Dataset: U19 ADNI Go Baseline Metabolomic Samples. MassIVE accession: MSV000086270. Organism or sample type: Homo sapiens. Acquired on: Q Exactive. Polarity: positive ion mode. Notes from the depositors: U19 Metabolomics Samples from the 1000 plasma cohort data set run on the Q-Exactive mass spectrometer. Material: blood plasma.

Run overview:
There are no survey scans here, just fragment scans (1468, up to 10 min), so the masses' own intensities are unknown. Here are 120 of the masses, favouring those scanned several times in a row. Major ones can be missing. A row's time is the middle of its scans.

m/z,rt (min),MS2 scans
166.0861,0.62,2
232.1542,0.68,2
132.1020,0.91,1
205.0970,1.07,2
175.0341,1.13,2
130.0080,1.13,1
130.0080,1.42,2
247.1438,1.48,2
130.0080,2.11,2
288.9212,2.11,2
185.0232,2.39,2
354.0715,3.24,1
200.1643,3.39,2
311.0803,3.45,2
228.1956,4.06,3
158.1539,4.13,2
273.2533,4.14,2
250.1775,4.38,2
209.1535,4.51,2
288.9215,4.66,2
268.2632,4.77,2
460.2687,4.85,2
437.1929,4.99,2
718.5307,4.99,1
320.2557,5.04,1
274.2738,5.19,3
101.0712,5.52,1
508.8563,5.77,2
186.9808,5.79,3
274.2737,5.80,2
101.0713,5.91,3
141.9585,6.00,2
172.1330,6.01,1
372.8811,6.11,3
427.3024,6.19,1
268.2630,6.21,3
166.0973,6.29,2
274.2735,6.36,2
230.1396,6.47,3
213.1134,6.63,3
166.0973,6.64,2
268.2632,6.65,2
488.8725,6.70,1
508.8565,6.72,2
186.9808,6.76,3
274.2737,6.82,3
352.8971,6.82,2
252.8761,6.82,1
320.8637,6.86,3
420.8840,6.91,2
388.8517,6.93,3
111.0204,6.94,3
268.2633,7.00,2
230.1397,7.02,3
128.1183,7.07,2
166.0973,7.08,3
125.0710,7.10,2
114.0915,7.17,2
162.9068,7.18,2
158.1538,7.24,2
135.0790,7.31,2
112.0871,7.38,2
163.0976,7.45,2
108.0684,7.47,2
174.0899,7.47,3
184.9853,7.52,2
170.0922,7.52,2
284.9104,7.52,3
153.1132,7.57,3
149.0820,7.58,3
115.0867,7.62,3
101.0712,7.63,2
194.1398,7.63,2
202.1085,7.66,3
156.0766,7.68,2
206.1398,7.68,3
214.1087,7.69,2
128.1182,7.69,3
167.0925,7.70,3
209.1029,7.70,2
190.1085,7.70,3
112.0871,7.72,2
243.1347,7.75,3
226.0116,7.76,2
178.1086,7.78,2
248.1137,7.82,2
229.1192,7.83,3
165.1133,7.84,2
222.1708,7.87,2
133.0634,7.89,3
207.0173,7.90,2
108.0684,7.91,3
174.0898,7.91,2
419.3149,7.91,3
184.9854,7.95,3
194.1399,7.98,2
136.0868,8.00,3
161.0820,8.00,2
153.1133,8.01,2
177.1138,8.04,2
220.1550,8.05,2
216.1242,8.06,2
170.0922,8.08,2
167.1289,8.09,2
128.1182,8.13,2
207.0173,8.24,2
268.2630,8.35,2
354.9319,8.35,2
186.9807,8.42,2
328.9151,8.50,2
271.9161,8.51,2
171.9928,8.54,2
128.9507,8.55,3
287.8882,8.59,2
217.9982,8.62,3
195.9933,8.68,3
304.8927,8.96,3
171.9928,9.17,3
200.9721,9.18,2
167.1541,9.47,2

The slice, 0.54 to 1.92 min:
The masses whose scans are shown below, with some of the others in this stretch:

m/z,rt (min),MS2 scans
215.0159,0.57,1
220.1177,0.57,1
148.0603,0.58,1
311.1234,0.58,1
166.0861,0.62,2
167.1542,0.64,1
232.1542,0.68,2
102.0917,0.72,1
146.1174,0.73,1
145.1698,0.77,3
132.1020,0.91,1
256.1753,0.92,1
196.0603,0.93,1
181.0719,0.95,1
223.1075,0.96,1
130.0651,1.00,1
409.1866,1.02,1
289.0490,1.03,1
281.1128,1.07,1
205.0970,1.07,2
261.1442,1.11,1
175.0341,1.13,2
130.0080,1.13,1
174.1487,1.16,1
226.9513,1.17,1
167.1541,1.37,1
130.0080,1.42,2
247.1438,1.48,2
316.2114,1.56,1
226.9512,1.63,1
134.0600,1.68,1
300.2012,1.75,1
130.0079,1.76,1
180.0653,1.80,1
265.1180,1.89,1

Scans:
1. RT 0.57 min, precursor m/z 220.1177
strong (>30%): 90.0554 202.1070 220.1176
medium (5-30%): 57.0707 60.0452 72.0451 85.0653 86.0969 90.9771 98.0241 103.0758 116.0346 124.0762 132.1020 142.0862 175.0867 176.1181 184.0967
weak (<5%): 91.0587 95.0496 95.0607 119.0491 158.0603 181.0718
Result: Tentative: pantothenic acid (C9H17NO5, [M+H]+), CC(C)(CO)C(O)C(=O)NCCC(=O)O, or a close isomer.
Peak formulas, by exact mass: 57.0707 C4H9+ (loss of C5H9NO5) | 72.0451 C3H6NO+ (loss of C6H12O4) | 85.0653 C5H9O+ (loss of C4H9NO4) | 86.0969 C5H12N+ (loss of C4H6O5) | 90.0554 C3H8NO2+ (loss of C6H10O3) | 95.0496 C6H7O+ | 98.0241 C4H4NO2+ | 103.0758 C5H11O2+ (loss of C4H7NO3) | 116.0346 C4H6NO3+ (loss of C5H12O2) | 124.0762 C7H10NO+ | 142.0862 C7H12NO2+ (loss of C2H6O3) | 184.0967 C9H14NO3+ (loss of 2 H2O) | 202.1070 C9H16NO4+ (loss of H2O) | 220.1176 C9H18NO5+ precursor

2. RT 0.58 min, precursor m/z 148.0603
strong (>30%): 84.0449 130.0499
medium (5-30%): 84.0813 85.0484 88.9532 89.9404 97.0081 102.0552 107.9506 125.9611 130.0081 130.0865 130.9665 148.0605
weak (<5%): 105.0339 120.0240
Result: Best structure, with high confidence: glutamic acid, NC(CCC(=O)O)C(=O)O (C5H9NO4, [M+H]+). Estimated probability 0.93. Class: Carboxylic acids and derivatives.
Peak formulas, by exact mass: 84.0449 C4H6NO+ (loss of CH2O2 + H2O) | 102.0552 C4H8NO2+ (loss of CH2O2) | 130.0499 C5H8NO3+ (loss of H2O) | 148.0605 C5H10NO4+ precursor
Chance of each structure for C5H9NO4 [M+H]+: glutamic acid, NC(CCC(=O)O)C(=O)O (0.93) | something else (0.07)

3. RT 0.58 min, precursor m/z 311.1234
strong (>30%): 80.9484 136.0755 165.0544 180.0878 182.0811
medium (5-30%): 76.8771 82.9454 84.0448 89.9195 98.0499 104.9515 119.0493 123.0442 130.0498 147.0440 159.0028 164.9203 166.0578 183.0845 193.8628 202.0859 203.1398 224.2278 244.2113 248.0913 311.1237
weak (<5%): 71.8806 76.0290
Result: Best structure, with high confidence: Glutamyltyrosine, NC(CCC(=O)NC(Cc1ccc(O)cc1)C(=O)O)C(=O)O (C14H18N2O6, [M+H]+). Estimated probability 0.90. Class: Carboxylic acids and derivatives.
Peak formulas, by exact mass: 84.0448 C4H6NO+ | 119.0493 C8H7O+ (loss of C6H12N2O5) | 123.0442 C7H7O2+ (loss of C7H12N2O4) | 130.0498 C5H8NO3+ (*C(=O)CCC(N)C(=O)O) | 136.0755 C8H10NO+ tyrosine immonium | 147.0440 C9H7O2+ (loss of C5H12N2O4) | 165.0544 C9H9O3+ (*C(Cc1ccc(O)cc1)C(=O)O) | 180.0878 C6H14NO5+ (loss of C8H5NO) | 182.0811 C9H12NO3+ (*NC(Cc1ccc(O)cc1)C(=O)O) | 202.0859 C12H12NO2+ (loss of C2H7NO4) | 248.0913 C13H14NO4+ (loss of CH5NO2) | 311.1237 C14H19N2O6+ precursor
Chance of each structure for C14H18N2O6 [M+H]+: Glutamyltyrosine, NC(CCC(=O)NC(Cc1ccc(O)cc1)C(=O)O)C(=O)O (0.90) | something else (0.10)

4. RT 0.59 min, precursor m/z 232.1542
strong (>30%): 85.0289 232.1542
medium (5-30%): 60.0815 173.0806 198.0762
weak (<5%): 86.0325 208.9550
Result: CAR 4:0, C11H21NO4, [M+H]+; acylcarnitine by its class-specific fragments.
Peak formulas, by exact mass: 60.0815 C3H10N+ (loss of C8H12O4) | 85.0289 C4H5O2+ (loss of C7H17NO2) | 173.0806 C8H13O4+ (loss of C3H9N) | 232.1542 C11H22NO4+ precursor

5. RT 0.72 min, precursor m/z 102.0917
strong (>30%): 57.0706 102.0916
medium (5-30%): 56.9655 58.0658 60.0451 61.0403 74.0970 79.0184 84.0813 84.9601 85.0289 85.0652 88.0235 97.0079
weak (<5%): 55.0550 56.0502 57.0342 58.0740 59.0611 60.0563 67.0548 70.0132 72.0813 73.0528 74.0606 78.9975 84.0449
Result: Ion formula C5H12NO+; adduct and structure open. Estimated probability 1.00.
Peak formulas, by exact mass: 55.0550 C4H7+ (loss of CH5NO) | 56.0502 C3H6N+ (loss of C2H6O) | 57.0342 C3H5O+ (loss of C2H7N) | 57.0706 C4H9+ (loss of CH3NO) | 58.0658 C3H8N+ (loss of C2H4O) | 60.0451 C2H6NO+ (loss of C3H6) | 67.0548 C5H7+ (loss of H2O + NH3) | 72.0813 C4H10N+ (loss of CH2O) | 74.0606 C3H8NO+ (loss of C2H4) | 74.0970 C4H12N+ (loss of CO) | 84.0813 C5H10N+ (loss of H2O) | 85.0652 C5H9O+ (loss of NH3) | 102.0916 C5H12NO+ precursor

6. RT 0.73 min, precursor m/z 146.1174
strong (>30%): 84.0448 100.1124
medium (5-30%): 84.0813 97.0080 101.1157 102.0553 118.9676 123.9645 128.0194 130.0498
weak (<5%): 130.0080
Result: Ion formula C7H16NO2+; adduct and structure open. Estimated probability 1.00. Class: Carboxylic acids and derivatives.
Peak formulas, by exact mass: 84.0448 C4H6NO+ | 84.0813 C5H10N+ (loss of C2H6O2) | 100.1124 C6H14N+ (loss of CH2O2) | 102.0553 C4H8NO2+ (loss of C3H8)

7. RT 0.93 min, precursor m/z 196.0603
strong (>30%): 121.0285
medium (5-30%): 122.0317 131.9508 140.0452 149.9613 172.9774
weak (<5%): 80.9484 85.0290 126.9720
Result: Ion formula C9H10NO4+; adduct and structure open. Estimated probability 1.00.
Peak formulas, by exact mass: 85.0290 C4H5O2+ (loss of C5H5NO2) | 121.0285 C7H5O2+ (loss of C2H5NO2)

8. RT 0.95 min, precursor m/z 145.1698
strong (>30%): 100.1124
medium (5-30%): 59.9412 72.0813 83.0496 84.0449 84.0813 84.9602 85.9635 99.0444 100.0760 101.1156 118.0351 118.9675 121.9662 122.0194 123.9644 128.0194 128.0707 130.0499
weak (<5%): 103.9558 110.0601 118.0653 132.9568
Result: C8H21N2+; most likely C8H20N2 as [M+H]+. No structure assigned. Estimated probability 0.90. Class: Organonitrogen compounds.
Peak formulas, by exact mass: 72.0813 C4H10N+ (loss of C4H11N) | 100.1124 C6H14N+ (loss of C2H7N)

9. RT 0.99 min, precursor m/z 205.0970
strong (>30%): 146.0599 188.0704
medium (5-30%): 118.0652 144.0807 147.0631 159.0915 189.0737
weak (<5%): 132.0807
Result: Neutral formula C11H12N2O2 ([M+H]+); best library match Tryptophan, SMILES NC(Cc1c[nH]c2ccccc12)C(=O)O. Alternative with the same formula: O=C(O)CNCc1c[nH]c2ccccc12.
Peak formulas, by exact mass: 118.0652 C8H8N+ (loss of C3H5NO2) | 132.0807 C9H10N+ (loss of C2H3NO2) | 144.0807 C10H10N+ (loss of CH3NO2) | 146.0599 C9H8NO+ (loss of C2H5NO) | 159.0915 C10H11N2+ (loss of CH2O2) | 188.0704 C11H10NO2+ (loss of NH3)

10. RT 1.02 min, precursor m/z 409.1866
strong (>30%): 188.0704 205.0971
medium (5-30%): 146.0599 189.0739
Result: Comes out with scan 9, and the two masses fit one molecule, C11H12N2O2, as [M+H]+ there and [2M+H]+ here. That would make the ion C22H25N4O4+.
Peak formulas, by exact mass: 146.0599 C9H8NO+ | 188.0704 C11H10NO2+ | 205.0971 C11H13N2O2+

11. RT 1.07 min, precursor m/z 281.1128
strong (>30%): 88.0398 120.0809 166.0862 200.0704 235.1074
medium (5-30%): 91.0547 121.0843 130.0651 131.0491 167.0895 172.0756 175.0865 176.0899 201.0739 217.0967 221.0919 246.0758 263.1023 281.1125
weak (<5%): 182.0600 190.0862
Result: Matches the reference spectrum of Asp-Phe. Formula C13H16N2O5, ion [M+H]+, structure c1cccc(CC(N=C(O)C(N)CC(=O)O)C(=O)O)c1.
Peak formulas, by exact mass: 88.0398 C3H6NO2+ (loss of C10H11NO3) | 91.0547 C7H7+ benzyl/tropylium | 120.0809 C8H10N+ phenylalanine immonium | 130.0651 C9H8N+ (loss of C4H9NO5) | 131.0491 C9H7O+ (loss of C4H10N2O4) | 166.0862 C9H12NO2+ (loss of C4H5NO3) | 172.0756 C11H10NO+ (loss of C2H7NO4) | 175.0865 C10H11N2O+ (loss of C3H6O4) | 182.0600 C12H8NO+ | 190.0862 C11H12NO2+ (loss of C2H5NO3) | 200.0704 C12H10NO2+ | 217.0967 C12H13N2O2+ (loss of CH2O2 + H2O) | 221.0919 C11H13N2O3+ (*C(N)C(O)=NC(Cc1ccccc1)C(=O)O) | 235.1074 C12H15N2O3+ (loss of CH2O2) | 246.0758 C13H12NO4+ (loss of H2O + NH3) | 263.1023 C13H15N2O4+ (loss of H2O) | 281.1125 C13H17N2O5+ precursor

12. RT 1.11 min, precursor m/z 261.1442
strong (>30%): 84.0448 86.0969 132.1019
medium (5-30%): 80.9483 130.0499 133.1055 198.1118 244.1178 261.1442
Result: C11H20N2O5, seen as [M+H]+. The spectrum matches gamma-Glutamylleucine, CC(C)CC(NC(=O)CCC(N)C(=O)O)C(=O)O (MSI level 2). Isomers are not excluded.
Peak formulas, by exact mass: 84.0448 C4H6NO+ (loss of C7H15NO4) | 86.0969 C5H12N+ (loss of C6H9NO5) | 130.0499 C5H8NO3+ (loss of C6H13NO2) | 132.1019 C6H14NO2+ (loss of C5H7NO3) | 198.1118 C10H16NO3+ (loss of CH5NO2) | 244.1178 C11H18NO5+ (loss of NH3) | 261.1442 C11H21N2O5+ precursor

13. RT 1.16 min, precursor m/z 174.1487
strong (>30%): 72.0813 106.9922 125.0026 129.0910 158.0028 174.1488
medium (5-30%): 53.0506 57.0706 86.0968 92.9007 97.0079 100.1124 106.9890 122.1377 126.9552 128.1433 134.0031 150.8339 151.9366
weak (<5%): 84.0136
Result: C9H20NO2+; most likely C9H19NO2 as [M+H]+. No structure assigned. Estimated probability 0.93.
Peak formulas, by exact mass: 57.0706 C4H9+ (loss of C5H11NO2) | 72.0813 C4H10N+ (loss of C5H10O2) | 86.0968 C5H12N+ (loss of C4H8O2) | 100.1124 C6H14N+ (loss of C3H6O2) | 128.1433 C8H18N+ (loss of CH2O2) | 129.0910 C7H13O2+ (loss of C2H7N) | 174.1488 C9H20NO2+ precursor

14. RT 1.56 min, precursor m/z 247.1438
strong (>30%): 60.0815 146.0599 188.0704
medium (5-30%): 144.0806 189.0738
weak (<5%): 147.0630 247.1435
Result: C14H18N2O2, seen as [M+H]+. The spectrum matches Hypaphorine, C[N+](C)(C)C(Cc1c[nH]c2ccccc12)C(=O)[O-] (MSI level 2). Compound class: Organic acids and derivatives / Carboxylic acids and derivatives.
Peak formulas, by exact mass: 60.0815 C3H10N+ protonated trimethylamine | 144.0806 C10H10N+ (loss of C4H9NO2) | 146.0599 C9H8NO+ (loss of C5H11NO) | 188.0704 C11H10NO2+ (loss of C3H9N) | 247.1435 C14H19N2O2+ precursor

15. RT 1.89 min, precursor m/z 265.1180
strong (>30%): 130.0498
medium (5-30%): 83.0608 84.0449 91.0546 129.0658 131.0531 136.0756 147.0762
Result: [M+H]+, C13H16N2O4, c1(CC(=O)NC(CCC(N)=O)C(=O)O)ccccc1, Phenylacetylglutamine [level 2]. Belongs to Organic acids and derivatives > Carboxylic acids and derivatives.
Peak formulas, by exact mass: 83.0608 C4H7N2+ (loss of C9H10O4) | 84.0449 C4H6NO+ (loss of C9H11NO3) | 91.0546 C7H7+ benzyl/tropylium | 129.0658 C5H9N2O2+ (loss of C8H8O2) | 130.0498 C5H8NO3+ (*C(CCC(N)=O)C(=O)O) | 136.0756 C8H10NO+ (*NC(=O)Cc1ccccc1) | 147.0762 C5H11N2O3+ (*NC(CCC(N)=O)C(=O)O)

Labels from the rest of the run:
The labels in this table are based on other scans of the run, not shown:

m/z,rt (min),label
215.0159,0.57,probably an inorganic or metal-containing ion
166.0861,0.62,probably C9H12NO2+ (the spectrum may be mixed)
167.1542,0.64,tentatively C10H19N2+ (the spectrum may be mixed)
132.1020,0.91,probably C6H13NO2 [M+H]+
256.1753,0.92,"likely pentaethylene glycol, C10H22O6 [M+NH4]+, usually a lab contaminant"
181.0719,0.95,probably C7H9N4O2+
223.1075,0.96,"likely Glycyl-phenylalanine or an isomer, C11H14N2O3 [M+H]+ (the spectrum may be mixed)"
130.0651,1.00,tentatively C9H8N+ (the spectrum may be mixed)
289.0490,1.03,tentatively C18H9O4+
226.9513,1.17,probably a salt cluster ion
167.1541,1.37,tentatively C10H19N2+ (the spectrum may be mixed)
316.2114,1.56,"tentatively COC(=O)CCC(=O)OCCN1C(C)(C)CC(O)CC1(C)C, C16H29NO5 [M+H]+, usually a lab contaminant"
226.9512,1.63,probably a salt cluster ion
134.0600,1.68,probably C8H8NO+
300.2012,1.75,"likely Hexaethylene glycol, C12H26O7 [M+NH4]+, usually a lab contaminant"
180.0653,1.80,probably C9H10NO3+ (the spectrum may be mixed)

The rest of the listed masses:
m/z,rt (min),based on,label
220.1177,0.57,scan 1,"tentatively pantothenic acid or an isomer, C9H17NO5 [M+H]+"
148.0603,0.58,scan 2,"glutamic acid, C5H9NO4 [M+H]+"
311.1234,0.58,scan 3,"Glutamyltyrosine, C14H18N2O6 [M+H]+"
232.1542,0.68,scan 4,"CAR 4:0, C11H21NO4 [M+H]+"
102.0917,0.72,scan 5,C5H12NO+
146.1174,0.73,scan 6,C7H16NO2+
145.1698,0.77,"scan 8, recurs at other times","probably C8H20N2 [M+H]+ (perhaps background, or a peak's tail)"
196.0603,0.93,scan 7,C9H10NO4+
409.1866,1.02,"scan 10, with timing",probably [2M+H]+ of the molecule that gives 205.0970 (putatively Tryptophan or an isomer)
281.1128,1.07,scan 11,"putatively Asp-Phe, C13H16N2O5 [M+H]+"
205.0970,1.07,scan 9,"putatively Tryptophan or an isomer, C11H12N2O2 [M+H]+"
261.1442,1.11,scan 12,"putatively gamma-Glutamylleucine or an isomer, C11H20N2O5 [M+H]+"
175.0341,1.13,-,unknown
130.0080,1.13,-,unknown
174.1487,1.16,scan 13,probably C9H19NO2 [M+H]+
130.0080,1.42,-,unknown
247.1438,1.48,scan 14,"putatively Hypaphorine, C14H18N2O2 [M+H]+"
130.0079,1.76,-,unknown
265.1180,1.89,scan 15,"putatively Phenylacetylglutamine, C13H16N2O4 [M+H]+"

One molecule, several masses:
- At 1.07 min, 2 masses probably come from one molecule, putatively Tryptophan or an isomer (C11H12N2O2): 205.0970 [M+H]+ and 409.1866 [2M+H]+.